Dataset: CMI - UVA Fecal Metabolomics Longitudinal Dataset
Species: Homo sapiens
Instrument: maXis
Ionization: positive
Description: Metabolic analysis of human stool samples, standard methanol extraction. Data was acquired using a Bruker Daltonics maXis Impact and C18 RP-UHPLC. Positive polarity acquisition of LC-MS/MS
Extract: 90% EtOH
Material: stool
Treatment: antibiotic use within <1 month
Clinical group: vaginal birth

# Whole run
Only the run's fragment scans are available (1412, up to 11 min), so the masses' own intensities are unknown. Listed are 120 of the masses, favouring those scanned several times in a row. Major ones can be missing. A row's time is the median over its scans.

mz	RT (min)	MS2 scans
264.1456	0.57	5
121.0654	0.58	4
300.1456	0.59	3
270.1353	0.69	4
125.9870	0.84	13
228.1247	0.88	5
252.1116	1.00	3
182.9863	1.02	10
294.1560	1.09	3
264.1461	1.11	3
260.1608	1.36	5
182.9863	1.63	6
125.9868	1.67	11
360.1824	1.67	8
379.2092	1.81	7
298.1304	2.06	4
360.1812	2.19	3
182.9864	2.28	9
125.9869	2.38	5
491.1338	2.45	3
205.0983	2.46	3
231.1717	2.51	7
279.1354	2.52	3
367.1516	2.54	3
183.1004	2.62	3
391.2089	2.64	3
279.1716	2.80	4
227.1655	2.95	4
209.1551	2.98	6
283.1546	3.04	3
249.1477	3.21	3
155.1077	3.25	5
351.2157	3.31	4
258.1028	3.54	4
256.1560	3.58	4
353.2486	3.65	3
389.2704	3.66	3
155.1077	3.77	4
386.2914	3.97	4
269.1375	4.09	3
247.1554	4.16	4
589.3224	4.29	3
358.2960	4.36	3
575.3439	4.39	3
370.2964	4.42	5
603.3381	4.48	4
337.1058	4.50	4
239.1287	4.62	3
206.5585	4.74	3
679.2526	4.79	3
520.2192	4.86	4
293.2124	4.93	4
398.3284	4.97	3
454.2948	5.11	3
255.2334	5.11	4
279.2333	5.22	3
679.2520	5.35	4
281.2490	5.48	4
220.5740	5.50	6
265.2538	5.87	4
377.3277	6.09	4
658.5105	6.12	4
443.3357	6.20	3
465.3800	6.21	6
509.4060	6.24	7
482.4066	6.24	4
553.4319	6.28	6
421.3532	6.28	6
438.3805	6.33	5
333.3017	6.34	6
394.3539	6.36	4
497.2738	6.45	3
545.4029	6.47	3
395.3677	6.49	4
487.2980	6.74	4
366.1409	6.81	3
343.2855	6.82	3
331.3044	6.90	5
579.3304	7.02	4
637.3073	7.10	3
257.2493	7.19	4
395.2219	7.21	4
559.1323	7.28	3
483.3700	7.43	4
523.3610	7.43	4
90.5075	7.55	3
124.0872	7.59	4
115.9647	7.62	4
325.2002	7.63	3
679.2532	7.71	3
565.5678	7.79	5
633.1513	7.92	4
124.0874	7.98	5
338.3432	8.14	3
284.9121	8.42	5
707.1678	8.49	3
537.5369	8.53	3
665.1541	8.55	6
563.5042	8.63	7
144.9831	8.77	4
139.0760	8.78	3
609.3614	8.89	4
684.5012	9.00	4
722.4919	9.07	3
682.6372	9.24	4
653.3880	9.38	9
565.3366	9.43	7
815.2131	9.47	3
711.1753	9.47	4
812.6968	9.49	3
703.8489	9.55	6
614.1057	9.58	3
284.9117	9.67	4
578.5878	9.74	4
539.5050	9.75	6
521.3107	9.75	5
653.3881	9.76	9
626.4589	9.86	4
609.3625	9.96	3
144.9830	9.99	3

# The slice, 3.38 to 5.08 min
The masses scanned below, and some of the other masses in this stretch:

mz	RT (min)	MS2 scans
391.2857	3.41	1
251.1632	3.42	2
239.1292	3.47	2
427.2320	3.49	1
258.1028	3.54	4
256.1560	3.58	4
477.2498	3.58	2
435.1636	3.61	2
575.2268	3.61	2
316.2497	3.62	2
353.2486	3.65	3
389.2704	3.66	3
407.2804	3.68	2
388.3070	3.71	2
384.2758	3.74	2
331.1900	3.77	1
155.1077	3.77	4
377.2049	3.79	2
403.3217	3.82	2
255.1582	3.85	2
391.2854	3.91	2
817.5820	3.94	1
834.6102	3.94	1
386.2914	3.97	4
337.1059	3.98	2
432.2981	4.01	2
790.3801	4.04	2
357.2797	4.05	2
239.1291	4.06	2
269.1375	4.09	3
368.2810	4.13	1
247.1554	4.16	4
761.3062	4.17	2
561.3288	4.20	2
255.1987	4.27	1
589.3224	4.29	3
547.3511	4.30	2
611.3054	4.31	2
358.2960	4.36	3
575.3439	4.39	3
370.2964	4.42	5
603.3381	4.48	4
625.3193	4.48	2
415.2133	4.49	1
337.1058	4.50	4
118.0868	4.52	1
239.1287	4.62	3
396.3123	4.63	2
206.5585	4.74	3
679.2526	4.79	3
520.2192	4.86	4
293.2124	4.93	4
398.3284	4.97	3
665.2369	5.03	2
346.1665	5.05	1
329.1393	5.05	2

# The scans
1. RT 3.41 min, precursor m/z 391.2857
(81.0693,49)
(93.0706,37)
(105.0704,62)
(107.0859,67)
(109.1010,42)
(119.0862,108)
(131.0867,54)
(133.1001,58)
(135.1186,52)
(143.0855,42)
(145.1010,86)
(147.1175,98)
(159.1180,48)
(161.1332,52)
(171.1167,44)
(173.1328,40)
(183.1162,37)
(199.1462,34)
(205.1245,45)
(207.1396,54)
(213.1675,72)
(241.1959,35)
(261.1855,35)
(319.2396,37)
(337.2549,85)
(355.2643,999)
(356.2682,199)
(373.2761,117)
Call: Composition C24H39O4+; not identified further.
Peak formulas, by exact mass: 81.0693 C6H9+ | 105.0704 C8H9+ | 107.0859 C8H11+ | 109.1010 C8H13+ | 119.0862 C9H11+ | 131.0867 C10H11+ | 143.0855 C11H11+ | 145.1010 C11H13+ | 147.1175 C11H15+ | 159.1180 C12H15+ | 161.1332 C12H17+ | 171.1167 C13H15+ | 207.1396 C13H19O2+ | 337.2549 C24H33O+ (3 H2O lost) | 355.2643 C24H35O2+ (2 H2O lost) | 373.2761 C24H37O3+ (H2O lost)

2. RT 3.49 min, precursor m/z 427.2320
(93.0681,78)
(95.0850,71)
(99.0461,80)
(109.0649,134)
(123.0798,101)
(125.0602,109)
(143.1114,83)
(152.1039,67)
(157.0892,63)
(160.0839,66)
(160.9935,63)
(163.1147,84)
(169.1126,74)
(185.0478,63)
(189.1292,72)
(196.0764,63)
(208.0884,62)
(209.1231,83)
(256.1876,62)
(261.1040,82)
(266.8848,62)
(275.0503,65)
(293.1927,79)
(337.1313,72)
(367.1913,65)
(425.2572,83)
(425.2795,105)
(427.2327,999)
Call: Composition C20H36NaO8+; not identified further. This ion alone may not settle the call.

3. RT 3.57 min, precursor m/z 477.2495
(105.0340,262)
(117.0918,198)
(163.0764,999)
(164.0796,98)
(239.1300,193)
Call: Composition C26H37O8+; not identified further.
Peak formulas, by exact mass: 105.0340 C7H5O+ | 117.0918 C6H13O2+ | 163.0764 C10H11O2+ | 239.1300 C13H19O4+

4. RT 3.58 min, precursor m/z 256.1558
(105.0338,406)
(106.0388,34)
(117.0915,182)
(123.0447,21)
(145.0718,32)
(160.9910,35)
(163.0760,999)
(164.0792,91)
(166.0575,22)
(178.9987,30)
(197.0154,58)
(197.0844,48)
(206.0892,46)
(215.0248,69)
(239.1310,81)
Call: Likely formula C13H18O4 ([M+NH4]+, ion C13H22NO4+). Likely class: Benzene and substituted derivatives.
Candidates for C13H18O4 [M+NH4]+, with the chance of each: 1-(2-hydroxypropoxy)propan-2-yl benzoate, CC(O)COCC(C)OC(=O)c1ccccc1 (0.28) | 1-(1-hydroxypropan-2-yloxy)propan-2-yl benzoate, CC(CO)OCC(C)OC(=O)c1ccccc1 (0.09) | 2-(2-hydroxypropoxy)propyl benzoate, CC(O)COC(C)COC(=O)c1ccccc1 (0.07) | 2-(1-hydroxypropan-2-yloxy)propyl benzoate, CC(CO)OC(C)COC(=O)c1ccccc1 (0.03) | other (0.53)
Peak formulas, by exact mass: 105.0338 C7H5O+ | 117.0915 C6H13O2+ | 163.0760 C10H11O2+

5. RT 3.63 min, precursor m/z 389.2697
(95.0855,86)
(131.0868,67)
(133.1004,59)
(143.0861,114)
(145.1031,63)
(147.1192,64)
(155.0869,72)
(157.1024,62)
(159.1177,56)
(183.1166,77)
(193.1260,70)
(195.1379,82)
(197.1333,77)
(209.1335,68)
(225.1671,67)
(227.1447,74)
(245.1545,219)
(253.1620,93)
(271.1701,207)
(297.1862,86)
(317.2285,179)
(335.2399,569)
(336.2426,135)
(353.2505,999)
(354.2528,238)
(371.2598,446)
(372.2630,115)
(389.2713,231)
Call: Composition C24H37O4+; not identified further. Likely class: Steroids and steroid derivatives.
Peak formulas, by exact mass: 95.0855 C7H11+ | 131.0868 C10H11+ | 143.0861 C11H11+ | 155.0869 C12H11+ | 157.1024 C12H13+ | 159.1177 C12H15+ | 183.1166 C14H15+ | 195.1379 C12H19O2+ | 197.1333 C15H17+ | 209.1335 C16H17+ | 227.1447 C16H19O+ | 245.1545 C16H21O2+ | 271.1701 C18H23O2+ | 317.2285 C24H29+ | 335.2399 C24H31O+ (3 H2O lost) | 353.2505 C24H33O2+ (2 H2O lost) | 371.2598 C24H35O3+ (H2O lost) | 389.2713 C24H37O4+ (precursor)

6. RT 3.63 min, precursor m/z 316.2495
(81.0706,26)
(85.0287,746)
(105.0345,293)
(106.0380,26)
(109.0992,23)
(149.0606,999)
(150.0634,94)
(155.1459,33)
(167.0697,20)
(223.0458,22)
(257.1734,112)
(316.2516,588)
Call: Composition C17H34NO4+; not identified further.
Peak formulas, by exact mass: 85.0287 C4H5O2+ | 105.0345 C7H5O+ | 149.0606 C9H9O2+ | 316.2516 C17H34NO4+ (precursor)

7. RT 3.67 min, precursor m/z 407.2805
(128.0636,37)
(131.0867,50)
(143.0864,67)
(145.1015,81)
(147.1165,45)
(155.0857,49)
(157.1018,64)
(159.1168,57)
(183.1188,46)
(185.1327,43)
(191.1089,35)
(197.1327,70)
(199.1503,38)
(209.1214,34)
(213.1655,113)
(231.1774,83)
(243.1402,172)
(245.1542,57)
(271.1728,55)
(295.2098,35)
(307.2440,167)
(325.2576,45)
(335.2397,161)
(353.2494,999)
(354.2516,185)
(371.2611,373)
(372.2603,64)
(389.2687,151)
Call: Neutral formula C24H38O5 ([M+H]+); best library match 3-alpha-7-beta-12-keto, SMILES CC(CCC(=O)O)C1CCC2C3C(O)CC4CC(O)CCC4(C)C3CC(=O)C12C. No standard was run, so an isomer is possible.
Peak formulas, by exact mass: 131.0867 C10H11+ | 143.0864 C11H11+ | 145.1015 C11H13+ | 147.1165 C11H15+ | 157.1018 C12H13+ | 159.1168 C12H15+ | 185.1327 C14H17+ | 197.1327 C15H17+ | 213.1655 C16H21+ | 245.1542 C16H21O2+ | 307.2440 C23H31+ | 335.2397 C24H31O+ | 353.2494 C24H33O2+ (3 H2O lost) | 371.2611 C24H35O3+ (2 H2O lost) | 389.2687 C24H37O4+ (H2O lost)

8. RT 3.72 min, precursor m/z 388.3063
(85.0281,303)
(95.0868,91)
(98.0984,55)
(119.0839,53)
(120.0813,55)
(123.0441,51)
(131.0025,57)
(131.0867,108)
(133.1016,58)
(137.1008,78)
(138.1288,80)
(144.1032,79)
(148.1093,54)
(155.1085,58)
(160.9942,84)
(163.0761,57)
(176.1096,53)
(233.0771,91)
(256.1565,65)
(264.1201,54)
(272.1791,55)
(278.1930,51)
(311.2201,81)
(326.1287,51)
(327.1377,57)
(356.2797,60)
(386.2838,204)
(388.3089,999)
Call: [M+H]+ of CAR 14:0;O, C21H41NO5 (rule-based lipid annotation). The places of the oxygens and of any double bond are not determined.
Peak formulas, by exact mass: 85.0281 C4H5O2+ | 95.0868 C7H11+ | 120.0813 C8H10N+ | 123.0441 C7H7O2+ | 131.0867 C10H11+ | 133.1016 C10H13+ | 138.1288 C9H16N+ | 144.1032 C7H14NO2+ | 163.0761 C10H11O2+ | 356.2797 C20H38NO4+ (CH4O lost) | 388.3089 C21H42NO5+ (precursor)

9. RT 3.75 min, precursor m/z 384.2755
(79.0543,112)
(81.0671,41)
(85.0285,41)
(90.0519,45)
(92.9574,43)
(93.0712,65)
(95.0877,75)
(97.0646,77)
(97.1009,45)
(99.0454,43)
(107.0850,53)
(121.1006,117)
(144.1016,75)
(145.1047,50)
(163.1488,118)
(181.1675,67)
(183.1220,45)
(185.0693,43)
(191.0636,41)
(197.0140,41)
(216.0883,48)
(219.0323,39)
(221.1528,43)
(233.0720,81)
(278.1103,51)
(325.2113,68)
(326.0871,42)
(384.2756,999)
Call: Tentative composition C21H38NO5+.

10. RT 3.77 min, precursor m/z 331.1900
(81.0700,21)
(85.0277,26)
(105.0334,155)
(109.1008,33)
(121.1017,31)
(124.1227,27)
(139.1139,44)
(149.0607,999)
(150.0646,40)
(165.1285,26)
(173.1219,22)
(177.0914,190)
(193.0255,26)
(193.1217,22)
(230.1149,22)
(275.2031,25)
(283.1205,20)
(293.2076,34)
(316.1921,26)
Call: Likely formula C18H28O4 ([M+Na]+, ion C18H28NaO4+).
Peak formulas, by exact mass: 105.0334 C7H5O+ | 149.0607 C9H9O2+ | 177.0914 C11H13O2+

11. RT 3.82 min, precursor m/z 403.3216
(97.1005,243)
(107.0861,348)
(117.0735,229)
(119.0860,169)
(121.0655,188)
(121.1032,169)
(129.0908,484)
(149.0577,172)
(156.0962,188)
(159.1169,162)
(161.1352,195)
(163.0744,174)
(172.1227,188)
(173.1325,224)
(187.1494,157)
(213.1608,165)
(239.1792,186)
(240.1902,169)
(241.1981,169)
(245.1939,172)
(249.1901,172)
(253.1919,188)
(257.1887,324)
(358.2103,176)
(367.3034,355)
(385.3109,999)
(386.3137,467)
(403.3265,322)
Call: Composition C26H43O3+; not identified further.

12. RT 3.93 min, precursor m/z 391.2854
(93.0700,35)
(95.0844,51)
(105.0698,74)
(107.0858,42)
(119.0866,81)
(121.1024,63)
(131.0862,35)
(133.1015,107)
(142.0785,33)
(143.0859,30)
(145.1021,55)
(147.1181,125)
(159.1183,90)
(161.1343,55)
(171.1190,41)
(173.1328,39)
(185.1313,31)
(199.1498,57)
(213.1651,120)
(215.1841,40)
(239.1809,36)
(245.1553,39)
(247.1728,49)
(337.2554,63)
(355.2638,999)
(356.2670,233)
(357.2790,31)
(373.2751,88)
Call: Composition C24H39O4+; not identified further. Likely class: Steroids and steroid derivatives.
Peak formulas, by exact mass: 105.0698 C8H9+ | 107.0858 C8H11+ | 119.0866 C9H11+ | 121.1024 C9H13+ | 133.1015 C10H13+ | 145.1021 C11H13+ | 147.1181 C11H15+ | 159.1183 C12H15+ | 199.1498 C15H19+ | 213.1651 C16H21+ | 337.2554 C24H33O+ (3 H2O lost) | 355.2638 C24H35O2+ (2 H2O lost) | 373.2751 C24H37O3+ (H2O lost)

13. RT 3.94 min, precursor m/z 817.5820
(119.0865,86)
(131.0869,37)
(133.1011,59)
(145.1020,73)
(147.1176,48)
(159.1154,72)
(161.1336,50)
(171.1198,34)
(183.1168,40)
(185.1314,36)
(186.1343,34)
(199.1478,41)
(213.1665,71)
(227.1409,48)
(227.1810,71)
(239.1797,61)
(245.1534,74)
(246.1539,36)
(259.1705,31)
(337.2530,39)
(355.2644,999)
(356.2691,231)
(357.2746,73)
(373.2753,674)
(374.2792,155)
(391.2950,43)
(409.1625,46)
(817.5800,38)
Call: Tentative composition C48H81O10+.
Peak formulas, by exact mass: 119.0865 C9H11+ | 133.1011 C10H13+ | 145.1020 C11H13+ | 147.1176 C11H15+ | 161.1336 C12H17+ | 183.1168 C14H15+ | 227.1810 C17H23+ | 239.1797 C18H23+ | 245.1534 C16H21O2+ | 355.2644 C24H35O2+ | 373.2753 C24H37O3+ | 817.5800 C48H81O10+ (precursor)

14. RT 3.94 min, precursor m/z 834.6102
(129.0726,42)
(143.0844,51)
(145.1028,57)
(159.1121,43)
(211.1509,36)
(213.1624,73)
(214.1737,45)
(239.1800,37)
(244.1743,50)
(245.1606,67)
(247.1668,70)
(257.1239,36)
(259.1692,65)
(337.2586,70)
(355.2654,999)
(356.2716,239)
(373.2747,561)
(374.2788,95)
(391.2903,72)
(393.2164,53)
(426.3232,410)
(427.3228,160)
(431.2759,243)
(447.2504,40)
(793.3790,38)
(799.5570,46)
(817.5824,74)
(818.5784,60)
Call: Composition C48H84NO10+; not identified further.
Peak formulas, by exact mass: 145.1028 C11H13+ | 259.1692 C17H23O2+ | 337.2586 C17H37O6+ | 355.2654 C24H35O2+ | 373.2747 C24H37O3+ | 426.3232 C24H44NO5+ | 427.3228 C28H43O3+ | 431.2759 C33H35+ | 817.5824 C48H81O10+ (NH3 lost) | 818.5784 C47H80NO10+ (CH4 lost)

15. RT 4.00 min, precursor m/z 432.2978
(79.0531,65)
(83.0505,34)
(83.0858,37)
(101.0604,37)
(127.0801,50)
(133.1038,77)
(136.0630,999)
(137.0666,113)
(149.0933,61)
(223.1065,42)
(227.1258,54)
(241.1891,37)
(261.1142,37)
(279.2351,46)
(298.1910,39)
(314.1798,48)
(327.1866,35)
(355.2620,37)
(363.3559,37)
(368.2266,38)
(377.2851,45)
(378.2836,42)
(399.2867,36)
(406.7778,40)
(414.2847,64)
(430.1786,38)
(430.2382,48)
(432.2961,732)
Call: Tentative composition C23H38N5O3+. A better scan would help confirm this.
Peak formulas, by exact mass: 136.0630 C5H6N5+ | 149.0933 C5H13N2O3+ | 432.2961 C23H38N5O3+ (precursor)

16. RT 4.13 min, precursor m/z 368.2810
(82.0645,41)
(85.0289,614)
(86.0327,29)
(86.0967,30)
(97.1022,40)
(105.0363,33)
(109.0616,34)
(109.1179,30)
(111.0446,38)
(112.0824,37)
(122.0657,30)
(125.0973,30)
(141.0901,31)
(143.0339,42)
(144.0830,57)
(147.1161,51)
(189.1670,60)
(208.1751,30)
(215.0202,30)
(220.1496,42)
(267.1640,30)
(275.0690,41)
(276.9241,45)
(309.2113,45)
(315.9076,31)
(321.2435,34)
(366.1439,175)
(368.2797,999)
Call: Composition C21H38NO4+; not identified further.
Peak formulas, by exact mass: 82.0645 C5H8N+ | 85.0289 C4H5O2+ | 86.0967 C5H12N+ | 97.1022 C7H13+ | 111.0446 C6H7O2+ | 125.0973 C8H13O+ | 143.0339 C6H7O4+ | 321.2435 C20H33O3+ (CH5NO lost) | 368.2797 C21H38NO4+ (precursor)

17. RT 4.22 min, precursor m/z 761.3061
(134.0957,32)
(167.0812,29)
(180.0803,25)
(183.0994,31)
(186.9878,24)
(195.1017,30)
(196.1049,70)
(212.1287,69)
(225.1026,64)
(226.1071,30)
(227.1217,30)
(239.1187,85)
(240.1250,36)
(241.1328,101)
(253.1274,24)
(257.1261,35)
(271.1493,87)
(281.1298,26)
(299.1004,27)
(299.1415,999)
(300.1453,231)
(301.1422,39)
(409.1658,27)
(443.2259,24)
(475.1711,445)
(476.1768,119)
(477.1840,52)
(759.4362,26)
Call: Tentative composition C39H45N4O12+.
Peak formulas, by exact mass: 212.1287 C11H18NO3+ | 225.1026 C14H13N2O+ | 239.1187 C15H15N2O+ | 241.1328 C12H19NO4+• | 271.1493 C21H19+ | 299.1415 C17H19N2O3+

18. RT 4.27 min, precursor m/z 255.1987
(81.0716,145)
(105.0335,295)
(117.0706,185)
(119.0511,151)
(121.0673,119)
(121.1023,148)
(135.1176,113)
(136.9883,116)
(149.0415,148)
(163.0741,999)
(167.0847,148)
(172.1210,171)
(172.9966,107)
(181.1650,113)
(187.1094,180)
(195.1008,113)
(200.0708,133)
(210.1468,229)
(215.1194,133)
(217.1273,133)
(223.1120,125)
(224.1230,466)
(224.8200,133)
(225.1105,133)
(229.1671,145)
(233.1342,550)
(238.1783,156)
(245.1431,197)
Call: No confident match or formula.

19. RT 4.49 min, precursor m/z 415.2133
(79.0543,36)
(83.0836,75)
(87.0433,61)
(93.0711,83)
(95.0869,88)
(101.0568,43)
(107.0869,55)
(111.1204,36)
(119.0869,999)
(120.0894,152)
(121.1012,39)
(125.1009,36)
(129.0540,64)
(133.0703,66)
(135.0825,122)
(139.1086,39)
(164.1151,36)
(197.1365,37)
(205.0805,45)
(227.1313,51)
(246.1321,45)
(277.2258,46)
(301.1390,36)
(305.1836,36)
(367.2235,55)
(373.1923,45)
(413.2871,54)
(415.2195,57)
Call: Likely formula C24H30O6 ([M+H]+, ion C24H31O6+).
Candidates for C24H30O6 [M+H]+, with the chance of each: Austinoneol, C=C1C2(C)CC3=C(C)C4(C=CC(=O)OC4(C)C)CCC3(C)C1(C(=O)OC)C(=O)C2O (0.20) | CCc1ccc(C2OC3COC(c4ccc(CC)cc4)OC3C(C(O)CO)O2)cc1 (0.09) | Dimethyldibenzylidene sorbitol, Cc1ccc(C2OC3COC(c4ccc(C)c(C)c4)OC3C(C(O)CO)O2)cc1C (0.08) | other (0.63)
Peak formulas, by exact mass: 93.0711 C7H9+ | 95.0869 C7H11+ | 107.0869 C8H11+ | 119.0869 C9H11+

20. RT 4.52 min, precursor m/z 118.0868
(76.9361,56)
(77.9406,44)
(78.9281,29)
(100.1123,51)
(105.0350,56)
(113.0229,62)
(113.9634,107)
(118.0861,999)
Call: Composition C5H12NO2+; not identified further.

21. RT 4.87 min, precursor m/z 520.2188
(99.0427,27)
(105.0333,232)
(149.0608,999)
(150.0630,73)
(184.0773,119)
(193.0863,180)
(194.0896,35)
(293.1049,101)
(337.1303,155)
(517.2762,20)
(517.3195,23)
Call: Likely formula C26H30O10 ([M+NH4]+, ion C26H34NO10+).
Candidates for C26H30O10 [M+NH4]+, with the chance of each: O=C(CCC(=O)OCCOCCOC(=O)c1ccccc1)OCCOCCOC(=O)c1ccccc1 (in silico) (0.23) | other (0.77)
Peak formulas, by exact mass: 105.0333 C7H5O+ | 149.0608 C9H9O2+ | 184.0773 C12H10NO+ | 193.0863 C11H13O3+ | 293.1049 C15H17O6+ | 337.1303 C17H21O7+

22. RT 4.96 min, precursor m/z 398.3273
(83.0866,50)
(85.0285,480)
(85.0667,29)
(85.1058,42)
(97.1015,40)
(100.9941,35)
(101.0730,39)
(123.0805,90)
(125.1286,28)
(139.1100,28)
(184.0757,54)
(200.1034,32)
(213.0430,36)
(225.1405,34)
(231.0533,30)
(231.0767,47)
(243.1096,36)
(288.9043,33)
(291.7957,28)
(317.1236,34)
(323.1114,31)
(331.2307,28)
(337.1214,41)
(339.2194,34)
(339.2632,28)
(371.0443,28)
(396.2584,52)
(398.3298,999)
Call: Tentative composition C23H44NO4+. Likely class: Fatty Acyls.
Peak formulas, by exact mass: 83.0866 C6H11+ | 85.0285 C4H5O2+ | 97.1015 C7H13+ | 123.0805 C8H11O+ | 398.3298 C23H44NO4+ (precursor)

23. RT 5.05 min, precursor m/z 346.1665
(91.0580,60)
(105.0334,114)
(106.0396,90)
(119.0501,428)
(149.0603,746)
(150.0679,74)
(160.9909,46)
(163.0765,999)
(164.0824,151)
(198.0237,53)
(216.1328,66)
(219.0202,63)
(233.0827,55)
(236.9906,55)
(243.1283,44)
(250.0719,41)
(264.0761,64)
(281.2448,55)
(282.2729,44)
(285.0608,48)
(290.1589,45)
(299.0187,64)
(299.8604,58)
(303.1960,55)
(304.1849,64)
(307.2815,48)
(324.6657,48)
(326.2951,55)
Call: Composition C19H24NO5+; not identified further. A better scan would help confirm this.
Peak formulas, by exact mass: 105.0334 C7H5O+ | 119.0501 C8H7O+ | 149.0603 C9H9O2+ | 163.0765 C10H11O2+ | 233.0827 C13H13O4+ | 250.0719 C12H12NO5+ (C7H12 lost)

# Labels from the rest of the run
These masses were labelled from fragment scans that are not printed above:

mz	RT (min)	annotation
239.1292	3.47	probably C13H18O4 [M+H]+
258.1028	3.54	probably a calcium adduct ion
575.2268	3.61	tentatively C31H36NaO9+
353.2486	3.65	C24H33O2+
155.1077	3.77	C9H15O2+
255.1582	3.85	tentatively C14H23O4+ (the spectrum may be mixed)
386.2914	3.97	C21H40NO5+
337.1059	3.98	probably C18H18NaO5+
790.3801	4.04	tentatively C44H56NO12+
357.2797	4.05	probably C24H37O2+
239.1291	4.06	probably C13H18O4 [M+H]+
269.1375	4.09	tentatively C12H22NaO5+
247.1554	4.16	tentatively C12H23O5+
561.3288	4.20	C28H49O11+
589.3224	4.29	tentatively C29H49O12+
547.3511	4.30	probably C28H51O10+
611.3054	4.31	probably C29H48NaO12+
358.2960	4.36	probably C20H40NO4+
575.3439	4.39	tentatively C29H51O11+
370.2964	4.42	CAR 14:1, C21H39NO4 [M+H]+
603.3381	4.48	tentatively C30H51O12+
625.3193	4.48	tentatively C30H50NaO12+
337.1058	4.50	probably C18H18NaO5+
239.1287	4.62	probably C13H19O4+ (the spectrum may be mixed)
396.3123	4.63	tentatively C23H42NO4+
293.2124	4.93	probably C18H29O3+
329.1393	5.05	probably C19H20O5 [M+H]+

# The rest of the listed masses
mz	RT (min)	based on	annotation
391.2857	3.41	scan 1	C24H39O4+
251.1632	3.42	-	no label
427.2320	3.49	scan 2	probably C20H36NaO8+
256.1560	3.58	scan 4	probably C13H18O4 [M+NH4]+
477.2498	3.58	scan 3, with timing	probably [2M+H]+ of the molecule that gives 256.1560 (C13H18O4)
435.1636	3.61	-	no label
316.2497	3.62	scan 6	C17H34NO4+
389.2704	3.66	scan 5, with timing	probably [M+H-H2O]+ of the molecule that gives 407.2804 (putatively 3-alpha-7-beta-12-keto)
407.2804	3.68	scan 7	putatively 3-alpha-7-beta-12-keto, C24H38O5 [M+H]+
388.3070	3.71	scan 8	CAR 14:0;O, C21H41NO5 [M+H]+
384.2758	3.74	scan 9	tentatively C21H38NO5+
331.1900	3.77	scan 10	probably C18H28O4 [M+Na]+
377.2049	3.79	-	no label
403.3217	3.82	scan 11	probably C26H43O3+
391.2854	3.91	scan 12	C24H39O4+
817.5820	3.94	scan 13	tentatively C48H81O10+
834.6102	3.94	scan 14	C48H84NO10+
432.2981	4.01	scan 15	tentatively C23H38N5O3+
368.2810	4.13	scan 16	C21H38NO4+
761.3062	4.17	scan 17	tentatively C39H45N4O12+
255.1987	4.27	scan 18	no label
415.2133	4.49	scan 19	probably C24H30O6 [M+H]+
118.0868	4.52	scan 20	probably C5H12NO2+
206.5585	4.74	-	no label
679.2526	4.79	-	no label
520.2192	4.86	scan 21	probably C26H30O10 [M+NH4]+
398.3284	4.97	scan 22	tentatively C23H44NO4+
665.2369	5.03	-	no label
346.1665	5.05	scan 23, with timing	probably [M+NH4]+ of the molecule that gives 329.1393 (C19H20O5)

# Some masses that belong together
- At 3.58 min, 2 masses probably come from one molecule, C13H18O4: 256.1560 [M+NH4]+ and 477.2498 [2M+H]+.
- At 3.68 min, 2 masses probably come from one molecule, putatively 3-alpha-7-beta-12-keto (C24H38O5): 407.2804 [M+H]+ and 389.2704 [M+H-H2O]+.
- At 5.05 min, 2 masses probably come from one molecule, C19H20O5: 329.1393 [M+H]+ and 346.1665 [M+NH4]+.